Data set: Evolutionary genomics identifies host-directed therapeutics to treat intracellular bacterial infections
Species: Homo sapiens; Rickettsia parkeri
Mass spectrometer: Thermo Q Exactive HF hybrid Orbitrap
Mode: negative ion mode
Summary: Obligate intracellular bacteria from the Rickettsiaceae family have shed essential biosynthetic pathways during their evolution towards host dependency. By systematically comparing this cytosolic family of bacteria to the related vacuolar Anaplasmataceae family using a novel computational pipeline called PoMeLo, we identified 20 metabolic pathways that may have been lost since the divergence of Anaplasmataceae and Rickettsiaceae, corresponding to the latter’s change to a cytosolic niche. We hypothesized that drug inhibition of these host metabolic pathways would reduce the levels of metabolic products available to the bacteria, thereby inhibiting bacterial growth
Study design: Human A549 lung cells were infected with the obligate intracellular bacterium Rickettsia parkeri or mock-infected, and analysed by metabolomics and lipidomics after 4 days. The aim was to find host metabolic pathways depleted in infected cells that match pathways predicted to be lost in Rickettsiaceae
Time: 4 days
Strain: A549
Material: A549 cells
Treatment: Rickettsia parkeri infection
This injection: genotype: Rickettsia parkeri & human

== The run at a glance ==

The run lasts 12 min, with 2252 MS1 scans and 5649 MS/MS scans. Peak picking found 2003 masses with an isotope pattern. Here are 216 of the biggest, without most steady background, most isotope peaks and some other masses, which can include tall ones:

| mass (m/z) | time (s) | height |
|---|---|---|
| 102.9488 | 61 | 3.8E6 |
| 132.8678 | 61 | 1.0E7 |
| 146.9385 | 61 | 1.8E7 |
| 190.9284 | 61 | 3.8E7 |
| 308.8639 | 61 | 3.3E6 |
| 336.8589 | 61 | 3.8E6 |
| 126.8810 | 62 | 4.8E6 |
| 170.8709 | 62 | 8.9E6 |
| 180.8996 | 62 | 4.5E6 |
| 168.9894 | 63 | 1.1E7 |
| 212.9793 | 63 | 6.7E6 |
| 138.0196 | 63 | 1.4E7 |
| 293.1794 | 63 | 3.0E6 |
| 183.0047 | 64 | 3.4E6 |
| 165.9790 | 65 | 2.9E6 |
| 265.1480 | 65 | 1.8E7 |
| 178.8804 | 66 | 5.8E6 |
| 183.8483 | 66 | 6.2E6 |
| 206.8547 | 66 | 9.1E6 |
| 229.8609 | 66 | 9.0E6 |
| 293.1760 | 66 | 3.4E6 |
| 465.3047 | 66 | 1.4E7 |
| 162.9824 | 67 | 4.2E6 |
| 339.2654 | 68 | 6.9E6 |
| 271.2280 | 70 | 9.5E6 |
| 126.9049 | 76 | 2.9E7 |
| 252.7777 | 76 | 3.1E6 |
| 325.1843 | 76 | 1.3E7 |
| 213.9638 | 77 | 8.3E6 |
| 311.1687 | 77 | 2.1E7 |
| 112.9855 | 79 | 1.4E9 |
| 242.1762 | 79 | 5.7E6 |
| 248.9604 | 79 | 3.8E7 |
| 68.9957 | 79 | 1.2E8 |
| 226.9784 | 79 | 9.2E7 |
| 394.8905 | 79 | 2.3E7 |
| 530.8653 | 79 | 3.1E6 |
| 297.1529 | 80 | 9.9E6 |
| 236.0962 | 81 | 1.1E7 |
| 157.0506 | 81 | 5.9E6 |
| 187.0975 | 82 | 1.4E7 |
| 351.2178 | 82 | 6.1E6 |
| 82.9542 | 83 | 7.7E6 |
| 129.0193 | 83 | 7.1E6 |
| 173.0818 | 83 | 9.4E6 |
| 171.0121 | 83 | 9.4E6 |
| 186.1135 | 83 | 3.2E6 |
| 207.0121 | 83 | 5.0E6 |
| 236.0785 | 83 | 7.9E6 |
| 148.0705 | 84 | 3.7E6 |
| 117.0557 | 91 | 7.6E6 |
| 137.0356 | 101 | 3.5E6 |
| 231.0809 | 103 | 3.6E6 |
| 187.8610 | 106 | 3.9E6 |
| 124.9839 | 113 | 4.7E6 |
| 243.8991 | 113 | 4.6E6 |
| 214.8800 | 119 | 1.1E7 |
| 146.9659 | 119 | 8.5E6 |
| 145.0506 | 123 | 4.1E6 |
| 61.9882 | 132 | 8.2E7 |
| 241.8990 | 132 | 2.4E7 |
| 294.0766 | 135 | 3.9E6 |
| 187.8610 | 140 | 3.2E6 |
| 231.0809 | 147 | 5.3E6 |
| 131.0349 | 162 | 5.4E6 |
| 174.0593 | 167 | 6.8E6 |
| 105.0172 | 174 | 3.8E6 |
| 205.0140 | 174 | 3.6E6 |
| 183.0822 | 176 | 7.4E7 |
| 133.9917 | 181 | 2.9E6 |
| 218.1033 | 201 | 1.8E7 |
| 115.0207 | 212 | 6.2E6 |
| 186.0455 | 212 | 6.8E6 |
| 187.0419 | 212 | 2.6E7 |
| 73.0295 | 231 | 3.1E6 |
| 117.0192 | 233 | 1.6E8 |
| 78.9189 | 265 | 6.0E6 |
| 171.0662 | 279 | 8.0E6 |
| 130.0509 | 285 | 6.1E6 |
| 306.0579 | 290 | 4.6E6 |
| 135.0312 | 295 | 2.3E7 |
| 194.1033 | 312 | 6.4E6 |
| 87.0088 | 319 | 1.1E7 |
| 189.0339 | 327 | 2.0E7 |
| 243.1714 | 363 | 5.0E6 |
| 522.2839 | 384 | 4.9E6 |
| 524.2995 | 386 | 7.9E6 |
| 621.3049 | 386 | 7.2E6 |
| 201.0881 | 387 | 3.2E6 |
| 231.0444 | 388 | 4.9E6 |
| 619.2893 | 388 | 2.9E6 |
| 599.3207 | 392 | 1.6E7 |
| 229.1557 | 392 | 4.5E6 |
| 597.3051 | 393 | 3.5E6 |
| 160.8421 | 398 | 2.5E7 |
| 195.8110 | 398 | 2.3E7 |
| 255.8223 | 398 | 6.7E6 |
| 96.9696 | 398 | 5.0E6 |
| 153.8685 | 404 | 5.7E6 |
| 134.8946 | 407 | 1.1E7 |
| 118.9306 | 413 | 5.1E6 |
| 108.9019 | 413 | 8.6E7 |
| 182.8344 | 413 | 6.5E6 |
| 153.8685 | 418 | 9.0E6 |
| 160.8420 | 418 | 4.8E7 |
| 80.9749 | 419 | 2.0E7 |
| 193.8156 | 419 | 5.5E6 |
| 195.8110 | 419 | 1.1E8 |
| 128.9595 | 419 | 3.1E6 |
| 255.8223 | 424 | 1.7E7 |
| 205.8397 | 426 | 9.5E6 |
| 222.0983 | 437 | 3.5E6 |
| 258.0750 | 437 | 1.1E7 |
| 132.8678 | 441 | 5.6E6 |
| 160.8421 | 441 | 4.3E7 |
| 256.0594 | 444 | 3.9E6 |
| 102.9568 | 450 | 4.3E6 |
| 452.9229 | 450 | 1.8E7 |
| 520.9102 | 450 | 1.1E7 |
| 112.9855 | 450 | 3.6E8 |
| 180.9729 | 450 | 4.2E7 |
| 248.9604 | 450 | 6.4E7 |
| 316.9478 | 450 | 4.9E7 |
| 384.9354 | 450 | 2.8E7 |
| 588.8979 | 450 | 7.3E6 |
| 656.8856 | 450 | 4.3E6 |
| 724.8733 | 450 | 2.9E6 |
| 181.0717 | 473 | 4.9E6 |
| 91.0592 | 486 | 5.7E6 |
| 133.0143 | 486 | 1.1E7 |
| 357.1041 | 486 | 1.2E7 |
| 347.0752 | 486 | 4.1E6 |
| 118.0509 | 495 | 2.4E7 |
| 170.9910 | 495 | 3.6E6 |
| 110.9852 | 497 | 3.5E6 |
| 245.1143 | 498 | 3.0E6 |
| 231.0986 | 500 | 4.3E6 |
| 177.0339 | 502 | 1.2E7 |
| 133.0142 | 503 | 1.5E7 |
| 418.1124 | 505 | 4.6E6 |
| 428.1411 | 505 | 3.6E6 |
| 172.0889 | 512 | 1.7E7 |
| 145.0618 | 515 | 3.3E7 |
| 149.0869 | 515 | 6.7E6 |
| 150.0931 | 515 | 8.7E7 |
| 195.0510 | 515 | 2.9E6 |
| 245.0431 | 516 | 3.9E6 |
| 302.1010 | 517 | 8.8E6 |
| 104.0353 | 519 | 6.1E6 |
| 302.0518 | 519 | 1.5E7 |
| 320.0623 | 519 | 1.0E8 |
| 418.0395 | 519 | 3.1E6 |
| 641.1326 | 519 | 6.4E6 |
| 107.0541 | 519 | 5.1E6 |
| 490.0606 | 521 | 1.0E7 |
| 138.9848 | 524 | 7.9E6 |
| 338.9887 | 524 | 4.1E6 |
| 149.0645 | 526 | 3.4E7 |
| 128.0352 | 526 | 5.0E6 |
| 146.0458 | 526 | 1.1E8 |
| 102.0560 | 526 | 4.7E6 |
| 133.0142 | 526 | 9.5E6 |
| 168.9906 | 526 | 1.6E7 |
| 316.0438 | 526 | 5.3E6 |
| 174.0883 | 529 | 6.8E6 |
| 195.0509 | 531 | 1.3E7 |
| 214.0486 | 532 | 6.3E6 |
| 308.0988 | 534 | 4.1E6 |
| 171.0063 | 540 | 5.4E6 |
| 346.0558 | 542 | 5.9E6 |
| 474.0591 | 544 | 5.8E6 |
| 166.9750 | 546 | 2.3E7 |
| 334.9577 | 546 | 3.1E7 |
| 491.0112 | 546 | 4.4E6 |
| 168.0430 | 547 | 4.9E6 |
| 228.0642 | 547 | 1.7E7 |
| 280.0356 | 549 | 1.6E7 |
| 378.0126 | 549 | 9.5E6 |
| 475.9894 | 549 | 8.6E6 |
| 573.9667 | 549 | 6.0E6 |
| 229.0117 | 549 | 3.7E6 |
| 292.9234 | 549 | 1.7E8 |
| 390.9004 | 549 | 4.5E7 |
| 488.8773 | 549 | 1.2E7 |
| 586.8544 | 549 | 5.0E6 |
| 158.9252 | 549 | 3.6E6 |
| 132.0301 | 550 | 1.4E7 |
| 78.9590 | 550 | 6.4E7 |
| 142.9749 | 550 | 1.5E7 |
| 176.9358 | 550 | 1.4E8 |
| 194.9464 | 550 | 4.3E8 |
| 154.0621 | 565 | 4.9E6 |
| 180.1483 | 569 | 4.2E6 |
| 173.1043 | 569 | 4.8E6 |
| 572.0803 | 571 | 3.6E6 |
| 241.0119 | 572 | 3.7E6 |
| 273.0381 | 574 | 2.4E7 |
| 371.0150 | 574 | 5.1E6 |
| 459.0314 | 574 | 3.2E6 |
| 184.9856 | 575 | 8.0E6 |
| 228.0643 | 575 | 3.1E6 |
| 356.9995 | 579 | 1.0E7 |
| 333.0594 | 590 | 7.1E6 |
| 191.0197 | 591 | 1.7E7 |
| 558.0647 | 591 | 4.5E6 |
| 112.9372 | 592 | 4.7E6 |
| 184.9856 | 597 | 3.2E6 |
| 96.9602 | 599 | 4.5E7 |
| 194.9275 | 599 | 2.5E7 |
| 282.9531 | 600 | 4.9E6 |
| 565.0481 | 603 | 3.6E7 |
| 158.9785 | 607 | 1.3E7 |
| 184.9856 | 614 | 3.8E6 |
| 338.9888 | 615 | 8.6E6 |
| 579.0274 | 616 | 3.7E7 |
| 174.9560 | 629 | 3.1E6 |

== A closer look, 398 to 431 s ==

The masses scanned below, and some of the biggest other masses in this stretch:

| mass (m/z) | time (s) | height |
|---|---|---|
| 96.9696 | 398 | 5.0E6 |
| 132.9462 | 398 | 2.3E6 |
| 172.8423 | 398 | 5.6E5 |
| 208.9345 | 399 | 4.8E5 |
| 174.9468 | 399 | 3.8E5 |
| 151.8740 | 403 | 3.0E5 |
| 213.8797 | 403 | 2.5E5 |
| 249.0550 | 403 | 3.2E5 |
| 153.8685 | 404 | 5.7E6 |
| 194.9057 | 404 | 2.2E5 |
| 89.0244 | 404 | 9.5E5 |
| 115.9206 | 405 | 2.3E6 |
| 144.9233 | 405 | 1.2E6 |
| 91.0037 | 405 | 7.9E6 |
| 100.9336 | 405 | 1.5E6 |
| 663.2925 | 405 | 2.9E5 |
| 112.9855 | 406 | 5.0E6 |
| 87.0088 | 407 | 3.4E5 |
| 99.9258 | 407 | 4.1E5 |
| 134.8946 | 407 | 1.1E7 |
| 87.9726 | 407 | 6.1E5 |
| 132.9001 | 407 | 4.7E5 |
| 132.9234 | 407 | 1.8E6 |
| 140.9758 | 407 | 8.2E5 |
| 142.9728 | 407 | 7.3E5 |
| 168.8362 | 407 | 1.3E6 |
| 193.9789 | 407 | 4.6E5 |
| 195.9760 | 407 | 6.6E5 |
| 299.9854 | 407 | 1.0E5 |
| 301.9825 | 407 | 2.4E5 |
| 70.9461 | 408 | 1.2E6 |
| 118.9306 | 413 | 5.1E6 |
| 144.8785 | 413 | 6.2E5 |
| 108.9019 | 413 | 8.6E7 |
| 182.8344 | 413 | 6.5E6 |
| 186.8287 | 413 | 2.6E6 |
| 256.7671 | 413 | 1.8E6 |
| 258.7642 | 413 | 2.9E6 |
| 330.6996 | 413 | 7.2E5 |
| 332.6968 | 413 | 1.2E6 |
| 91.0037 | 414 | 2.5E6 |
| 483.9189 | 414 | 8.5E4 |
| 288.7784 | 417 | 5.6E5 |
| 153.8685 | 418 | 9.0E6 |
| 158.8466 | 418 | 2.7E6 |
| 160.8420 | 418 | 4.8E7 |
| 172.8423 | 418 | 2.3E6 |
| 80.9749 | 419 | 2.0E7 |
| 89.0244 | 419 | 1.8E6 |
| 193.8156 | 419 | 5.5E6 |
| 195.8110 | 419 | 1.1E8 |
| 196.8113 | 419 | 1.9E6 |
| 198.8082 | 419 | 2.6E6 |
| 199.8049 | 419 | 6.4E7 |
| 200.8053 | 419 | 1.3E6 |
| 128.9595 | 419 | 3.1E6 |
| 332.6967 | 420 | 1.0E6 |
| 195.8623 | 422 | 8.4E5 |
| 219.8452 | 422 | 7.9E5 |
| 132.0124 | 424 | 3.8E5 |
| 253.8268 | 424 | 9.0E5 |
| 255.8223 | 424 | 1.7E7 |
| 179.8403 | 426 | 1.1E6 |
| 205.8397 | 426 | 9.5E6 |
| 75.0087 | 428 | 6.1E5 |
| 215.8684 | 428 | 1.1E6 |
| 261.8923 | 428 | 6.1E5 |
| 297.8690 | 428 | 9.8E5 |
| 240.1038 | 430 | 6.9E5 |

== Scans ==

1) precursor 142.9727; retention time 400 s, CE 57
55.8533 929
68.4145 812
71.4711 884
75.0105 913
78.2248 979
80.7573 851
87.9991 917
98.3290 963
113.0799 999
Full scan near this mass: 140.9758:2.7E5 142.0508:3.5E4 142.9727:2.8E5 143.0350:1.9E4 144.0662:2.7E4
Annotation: Reads as inorganic or metal-containing ion. A better scan would help confirm this. Confidence 0.78.

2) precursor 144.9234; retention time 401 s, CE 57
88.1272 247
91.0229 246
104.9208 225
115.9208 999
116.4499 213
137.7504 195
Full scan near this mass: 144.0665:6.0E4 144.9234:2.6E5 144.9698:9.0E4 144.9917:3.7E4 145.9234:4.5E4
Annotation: Reads as inorganic or metal-containing ion. A better scan would help confirm this. Confidence 0.78.

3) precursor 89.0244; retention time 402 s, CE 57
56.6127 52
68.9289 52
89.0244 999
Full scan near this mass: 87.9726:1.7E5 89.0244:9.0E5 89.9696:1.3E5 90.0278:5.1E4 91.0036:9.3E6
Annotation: Ion formula C3H5O3-; adduct and structure open. A better scan would help confirm this.

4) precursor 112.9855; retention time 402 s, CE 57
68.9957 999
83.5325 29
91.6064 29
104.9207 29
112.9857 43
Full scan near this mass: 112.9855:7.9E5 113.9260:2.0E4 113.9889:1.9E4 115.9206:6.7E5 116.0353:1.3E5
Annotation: [M-H]- of C2HF3O2; best candidate, uncertain: Trifluoroacetic acid, O=C(O)C(F)(F)F. A better scan would help confirm this. Confidence 0.50.
Candidates for C2HF3O2 [M-H]-, with the chance of each: Trifluoroacetic acid, O=C(O)C(F)(F)F 50% | 2,2-difluoro-2-hydroxyacetyl fluoride, O=C(F)C(O)(F)F 8% | difluoromethyl carbonofluoridate, O=C(F)OC(F)F 4% | none of these 38%
Peaks: m/z 68.9957 CF3- loss of CO2 | m/z 112.9857 precursor

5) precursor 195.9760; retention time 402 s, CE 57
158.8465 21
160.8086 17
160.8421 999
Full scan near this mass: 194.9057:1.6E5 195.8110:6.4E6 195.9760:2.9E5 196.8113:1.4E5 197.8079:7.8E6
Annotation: Reads as inorganic or metal-containing ion. A better scan would help confirm this. Confidence 0.78. The spectrum may be mixed.

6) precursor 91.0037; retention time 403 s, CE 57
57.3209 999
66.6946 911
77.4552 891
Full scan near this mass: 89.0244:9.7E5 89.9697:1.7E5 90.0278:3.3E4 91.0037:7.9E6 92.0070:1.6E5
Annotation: Ion formula probably C2H3O4-. A better scan would help confirm this. Much of the strong signal is not assigned to this ion.

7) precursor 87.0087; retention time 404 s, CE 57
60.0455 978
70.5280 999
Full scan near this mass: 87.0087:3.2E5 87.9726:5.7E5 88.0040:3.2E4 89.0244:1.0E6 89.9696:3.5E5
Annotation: Ion formula probably C3H3O3-. A better scan would help confirm this. Much of the strong signal is not assigned to this ion.

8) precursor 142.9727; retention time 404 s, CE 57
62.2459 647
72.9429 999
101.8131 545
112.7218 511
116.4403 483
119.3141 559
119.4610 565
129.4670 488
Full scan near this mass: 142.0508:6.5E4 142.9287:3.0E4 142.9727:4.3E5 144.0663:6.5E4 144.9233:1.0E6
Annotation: Reads as inorganic or metal-containing ion. A better scan would help confirm this. Confidence 0.78.

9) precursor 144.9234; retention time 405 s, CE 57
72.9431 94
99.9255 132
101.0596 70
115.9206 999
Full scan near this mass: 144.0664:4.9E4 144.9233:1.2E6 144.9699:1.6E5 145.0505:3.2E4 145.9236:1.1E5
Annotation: Reads as inorganic or metal-containing ion. A better scan would help confirm this. Confidence 0.78.

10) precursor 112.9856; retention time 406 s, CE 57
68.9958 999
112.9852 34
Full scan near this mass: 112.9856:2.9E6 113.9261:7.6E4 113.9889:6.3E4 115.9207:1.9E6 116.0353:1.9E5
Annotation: [M-H]- of C2HF3O2; best candidate, uncertain: Trifluoroacetic acid, O=C(O)C(F)(F)F. A better scan would help confirm this. Confidence 0.54.
Candidates for C2HF3O2 [M-H]-, with the chance of each: Trifluoroacetic acid, O=C(O)C(F)(F)F 54% | 2,2-difluoro-2-hydroxyacetyl fluoride, O=C(F)C(O)(F)F 9% | 3,3,4-trifluorodioxetane, FC1OOC1(F)F 4% | none of these 33%
Peaks: m/z 68.9958 CF3- loss of CO2 | m/z 112.9852 precursor

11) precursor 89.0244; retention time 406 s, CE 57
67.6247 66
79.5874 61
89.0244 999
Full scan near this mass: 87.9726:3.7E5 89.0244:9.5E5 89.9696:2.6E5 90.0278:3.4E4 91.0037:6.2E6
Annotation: Ion formula probably C3H5O3-. A better scan would help confirm this.

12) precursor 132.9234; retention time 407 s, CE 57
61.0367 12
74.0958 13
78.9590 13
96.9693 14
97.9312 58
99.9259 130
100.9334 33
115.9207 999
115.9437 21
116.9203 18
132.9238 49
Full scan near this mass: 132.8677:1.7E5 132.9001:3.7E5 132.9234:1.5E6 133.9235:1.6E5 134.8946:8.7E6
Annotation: Reads as inorganic or metal-containing ion. Confidence 0.80.

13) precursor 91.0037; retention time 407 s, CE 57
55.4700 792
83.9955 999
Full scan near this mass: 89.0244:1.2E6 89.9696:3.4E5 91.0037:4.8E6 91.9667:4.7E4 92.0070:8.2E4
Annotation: Ion formula probably C2H3O4-. A better scan would help confirm this. Much of the strong signal is not assigned to this ion.

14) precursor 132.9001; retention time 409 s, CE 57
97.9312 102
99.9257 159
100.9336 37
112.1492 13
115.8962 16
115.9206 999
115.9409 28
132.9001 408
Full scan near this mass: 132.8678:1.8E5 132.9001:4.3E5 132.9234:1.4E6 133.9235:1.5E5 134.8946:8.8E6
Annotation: Reads as inorganic or metal-containing ion. Confidence 0.80. The spectrum may be mixed.

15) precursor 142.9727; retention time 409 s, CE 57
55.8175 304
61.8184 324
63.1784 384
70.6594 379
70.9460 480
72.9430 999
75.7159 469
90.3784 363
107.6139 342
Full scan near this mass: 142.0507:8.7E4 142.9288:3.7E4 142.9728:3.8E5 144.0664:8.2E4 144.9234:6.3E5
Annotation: Reads as inorganic or metal-containing ion. Confidence 0.80.

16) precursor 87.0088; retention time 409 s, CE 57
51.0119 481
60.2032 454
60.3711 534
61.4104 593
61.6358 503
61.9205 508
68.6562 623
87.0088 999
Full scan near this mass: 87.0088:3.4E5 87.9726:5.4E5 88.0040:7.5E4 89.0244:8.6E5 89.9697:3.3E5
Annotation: Ion formula probably C3H3O3-. A better scan would help confirm this. Much of the strong signal is not assigned to this ion.

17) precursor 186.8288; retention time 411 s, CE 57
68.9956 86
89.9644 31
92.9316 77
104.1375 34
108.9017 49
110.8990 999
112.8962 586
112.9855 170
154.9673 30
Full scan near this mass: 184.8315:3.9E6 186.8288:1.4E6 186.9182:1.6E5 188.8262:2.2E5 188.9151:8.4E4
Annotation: Reads as inorganic or metal-containing ion. Confidence 0.80.

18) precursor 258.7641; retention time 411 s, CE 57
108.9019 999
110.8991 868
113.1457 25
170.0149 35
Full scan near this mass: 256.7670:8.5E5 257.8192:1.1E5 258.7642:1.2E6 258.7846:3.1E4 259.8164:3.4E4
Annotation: Reads as inorganic or metal-containing ion. A better scan would help confirm this. Confidence 0.78.

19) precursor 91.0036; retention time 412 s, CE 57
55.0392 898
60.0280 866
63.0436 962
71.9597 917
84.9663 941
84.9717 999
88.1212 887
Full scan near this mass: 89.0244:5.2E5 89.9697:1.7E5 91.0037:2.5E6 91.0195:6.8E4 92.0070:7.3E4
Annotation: Ion formula probably C2H3O4-. A better scan would help confirm this. Much of the strong signal is not assigned to this ion.

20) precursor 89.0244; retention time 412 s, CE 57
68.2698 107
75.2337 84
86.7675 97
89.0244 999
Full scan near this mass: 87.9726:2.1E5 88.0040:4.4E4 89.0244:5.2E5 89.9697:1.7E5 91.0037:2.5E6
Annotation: Ion formula C3H5O3-; adduct and structure open. A better scan would help confirm this.

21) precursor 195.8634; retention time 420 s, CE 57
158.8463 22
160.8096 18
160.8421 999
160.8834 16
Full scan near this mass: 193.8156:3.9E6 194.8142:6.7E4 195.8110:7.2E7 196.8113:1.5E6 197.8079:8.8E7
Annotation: Reads as inorganic or metal-containing ion. Confidence 0.80. The spectrum may be mixed.

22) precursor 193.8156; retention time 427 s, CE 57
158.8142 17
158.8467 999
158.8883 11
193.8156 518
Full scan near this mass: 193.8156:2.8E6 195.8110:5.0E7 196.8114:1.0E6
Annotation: Reads as inorganic or metal-containing ion. A better scan would help confirm this. Confidence 0.78.

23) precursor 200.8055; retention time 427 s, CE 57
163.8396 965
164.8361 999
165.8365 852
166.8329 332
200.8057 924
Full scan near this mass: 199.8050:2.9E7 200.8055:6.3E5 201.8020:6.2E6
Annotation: Reads as inorganic or metal-containing ion. Confidence 0.80.

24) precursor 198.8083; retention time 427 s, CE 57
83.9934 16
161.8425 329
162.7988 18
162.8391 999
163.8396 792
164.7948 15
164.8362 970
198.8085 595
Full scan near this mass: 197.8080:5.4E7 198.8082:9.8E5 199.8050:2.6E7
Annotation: Reads as inorganic or metal-containing ion. Confidence 0.80.

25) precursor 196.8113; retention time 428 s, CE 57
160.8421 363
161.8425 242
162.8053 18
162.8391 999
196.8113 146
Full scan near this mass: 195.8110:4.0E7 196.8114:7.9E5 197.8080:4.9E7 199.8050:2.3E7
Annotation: Reads as inorganic or metal-containing ion. Confidence 0.80.

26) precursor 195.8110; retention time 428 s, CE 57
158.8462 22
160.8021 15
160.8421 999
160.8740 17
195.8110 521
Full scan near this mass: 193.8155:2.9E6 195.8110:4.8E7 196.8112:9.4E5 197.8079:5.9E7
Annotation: Reads as inorganic or metal-containing ion. A better scan would help confirm this. Confidence 0.78.

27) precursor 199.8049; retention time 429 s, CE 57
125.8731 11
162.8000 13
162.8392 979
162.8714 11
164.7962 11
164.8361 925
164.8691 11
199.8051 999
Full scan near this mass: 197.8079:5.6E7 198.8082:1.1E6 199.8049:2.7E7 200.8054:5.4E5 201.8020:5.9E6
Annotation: Reads as inorganic or metal-containing ion. A better scan would help confirm this. Confidence 0.68.

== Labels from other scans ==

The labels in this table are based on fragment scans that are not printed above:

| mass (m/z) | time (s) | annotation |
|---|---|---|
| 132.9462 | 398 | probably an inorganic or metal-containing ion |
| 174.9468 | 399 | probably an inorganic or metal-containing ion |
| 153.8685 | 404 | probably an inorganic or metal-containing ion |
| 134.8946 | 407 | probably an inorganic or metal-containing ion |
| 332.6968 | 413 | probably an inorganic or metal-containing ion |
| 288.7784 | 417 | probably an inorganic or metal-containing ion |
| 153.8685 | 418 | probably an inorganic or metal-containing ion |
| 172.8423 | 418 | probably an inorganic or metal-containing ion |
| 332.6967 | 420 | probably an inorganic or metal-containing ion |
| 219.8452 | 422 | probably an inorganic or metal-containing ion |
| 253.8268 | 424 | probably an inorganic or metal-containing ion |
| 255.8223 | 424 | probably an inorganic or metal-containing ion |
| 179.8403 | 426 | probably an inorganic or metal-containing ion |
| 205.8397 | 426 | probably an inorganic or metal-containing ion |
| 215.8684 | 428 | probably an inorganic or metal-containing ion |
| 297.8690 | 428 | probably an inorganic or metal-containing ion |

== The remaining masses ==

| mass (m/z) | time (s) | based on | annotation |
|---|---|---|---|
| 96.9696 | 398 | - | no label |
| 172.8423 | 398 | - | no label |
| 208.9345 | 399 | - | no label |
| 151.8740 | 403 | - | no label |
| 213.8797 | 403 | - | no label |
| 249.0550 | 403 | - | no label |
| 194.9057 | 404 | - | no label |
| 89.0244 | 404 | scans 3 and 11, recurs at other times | probably C3H5O3- (perhaps background, or a peak's tail) |
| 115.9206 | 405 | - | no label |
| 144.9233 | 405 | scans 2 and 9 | probably an inorganic or metal-containing ion |
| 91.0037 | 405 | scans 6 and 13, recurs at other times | tentatively C2H3O4- (the spectrum may be mixed) (perhaps background, or a peak's tail) |
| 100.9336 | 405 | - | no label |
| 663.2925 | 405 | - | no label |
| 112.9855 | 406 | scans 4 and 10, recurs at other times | tentatively Trifluoroacetic acid, C2HF3O2 [M-H]-, usually a lab contaminant (perhaps background, or a peak's tail) |
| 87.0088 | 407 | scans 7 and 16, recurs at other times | tentatively C3H3O3- (the spectrum may be mixed) (perhaps background, or a peak's tail) |
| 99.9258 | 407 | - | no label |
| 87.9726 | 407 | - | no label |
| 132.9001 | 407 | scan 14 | probably an inorganic or metal-containing ion |
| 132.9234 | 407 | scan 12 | probably an inorganic or metal-containing ion |
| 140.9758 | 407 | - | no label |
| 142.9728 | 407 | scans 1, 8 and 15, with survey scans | probably an isotope peak of 140.9758 |
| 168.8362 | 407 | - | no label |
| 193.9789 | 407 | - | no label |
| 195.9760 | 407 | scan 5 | probably an inorganic or metal-containing ion |
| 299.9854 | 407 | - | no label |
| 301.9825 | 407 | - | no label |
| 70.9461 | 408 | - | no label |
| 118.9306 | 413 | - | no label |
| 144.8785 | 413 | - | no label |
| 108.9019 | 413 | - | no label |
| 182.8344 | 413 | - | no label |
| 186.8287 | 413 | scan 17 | probably an inorganic or metal-containing ion |
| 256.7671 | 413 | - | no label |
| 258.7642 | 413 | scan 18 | probably an inorganic or metal-containing ion |
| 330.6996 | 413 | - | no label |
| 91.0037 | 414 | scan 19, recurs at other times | tentatively C2H3O4- (the spectrum may be mixed) (perhaps background, or a peak's tail) |
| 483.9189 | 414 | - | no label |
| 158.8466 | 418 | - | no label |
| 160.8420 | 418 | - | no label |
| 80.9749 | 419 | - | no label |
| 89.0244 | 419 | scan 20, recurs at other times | probably C3H5O3- (perhaps background, or a peak's tail) |
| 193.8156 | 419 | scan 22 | probably an inorganic or metal-containing ion |
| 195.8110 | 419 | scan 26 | probably an inorganic or metal-containing ion |
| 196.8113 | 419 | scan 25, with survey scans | probably an isotope peak of 193.8156 |
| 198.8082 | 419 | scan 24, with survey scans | probably an isotope peak of 197.8079 |
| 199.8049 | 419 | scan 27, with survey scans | probably an isotope peak of 197.8079 |
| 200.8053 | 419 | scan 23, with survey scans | probably an isotope peak of 197.8079 |
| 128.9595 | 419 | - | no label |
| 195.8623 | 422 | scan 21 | probably an inorganic or metal-containing ion |
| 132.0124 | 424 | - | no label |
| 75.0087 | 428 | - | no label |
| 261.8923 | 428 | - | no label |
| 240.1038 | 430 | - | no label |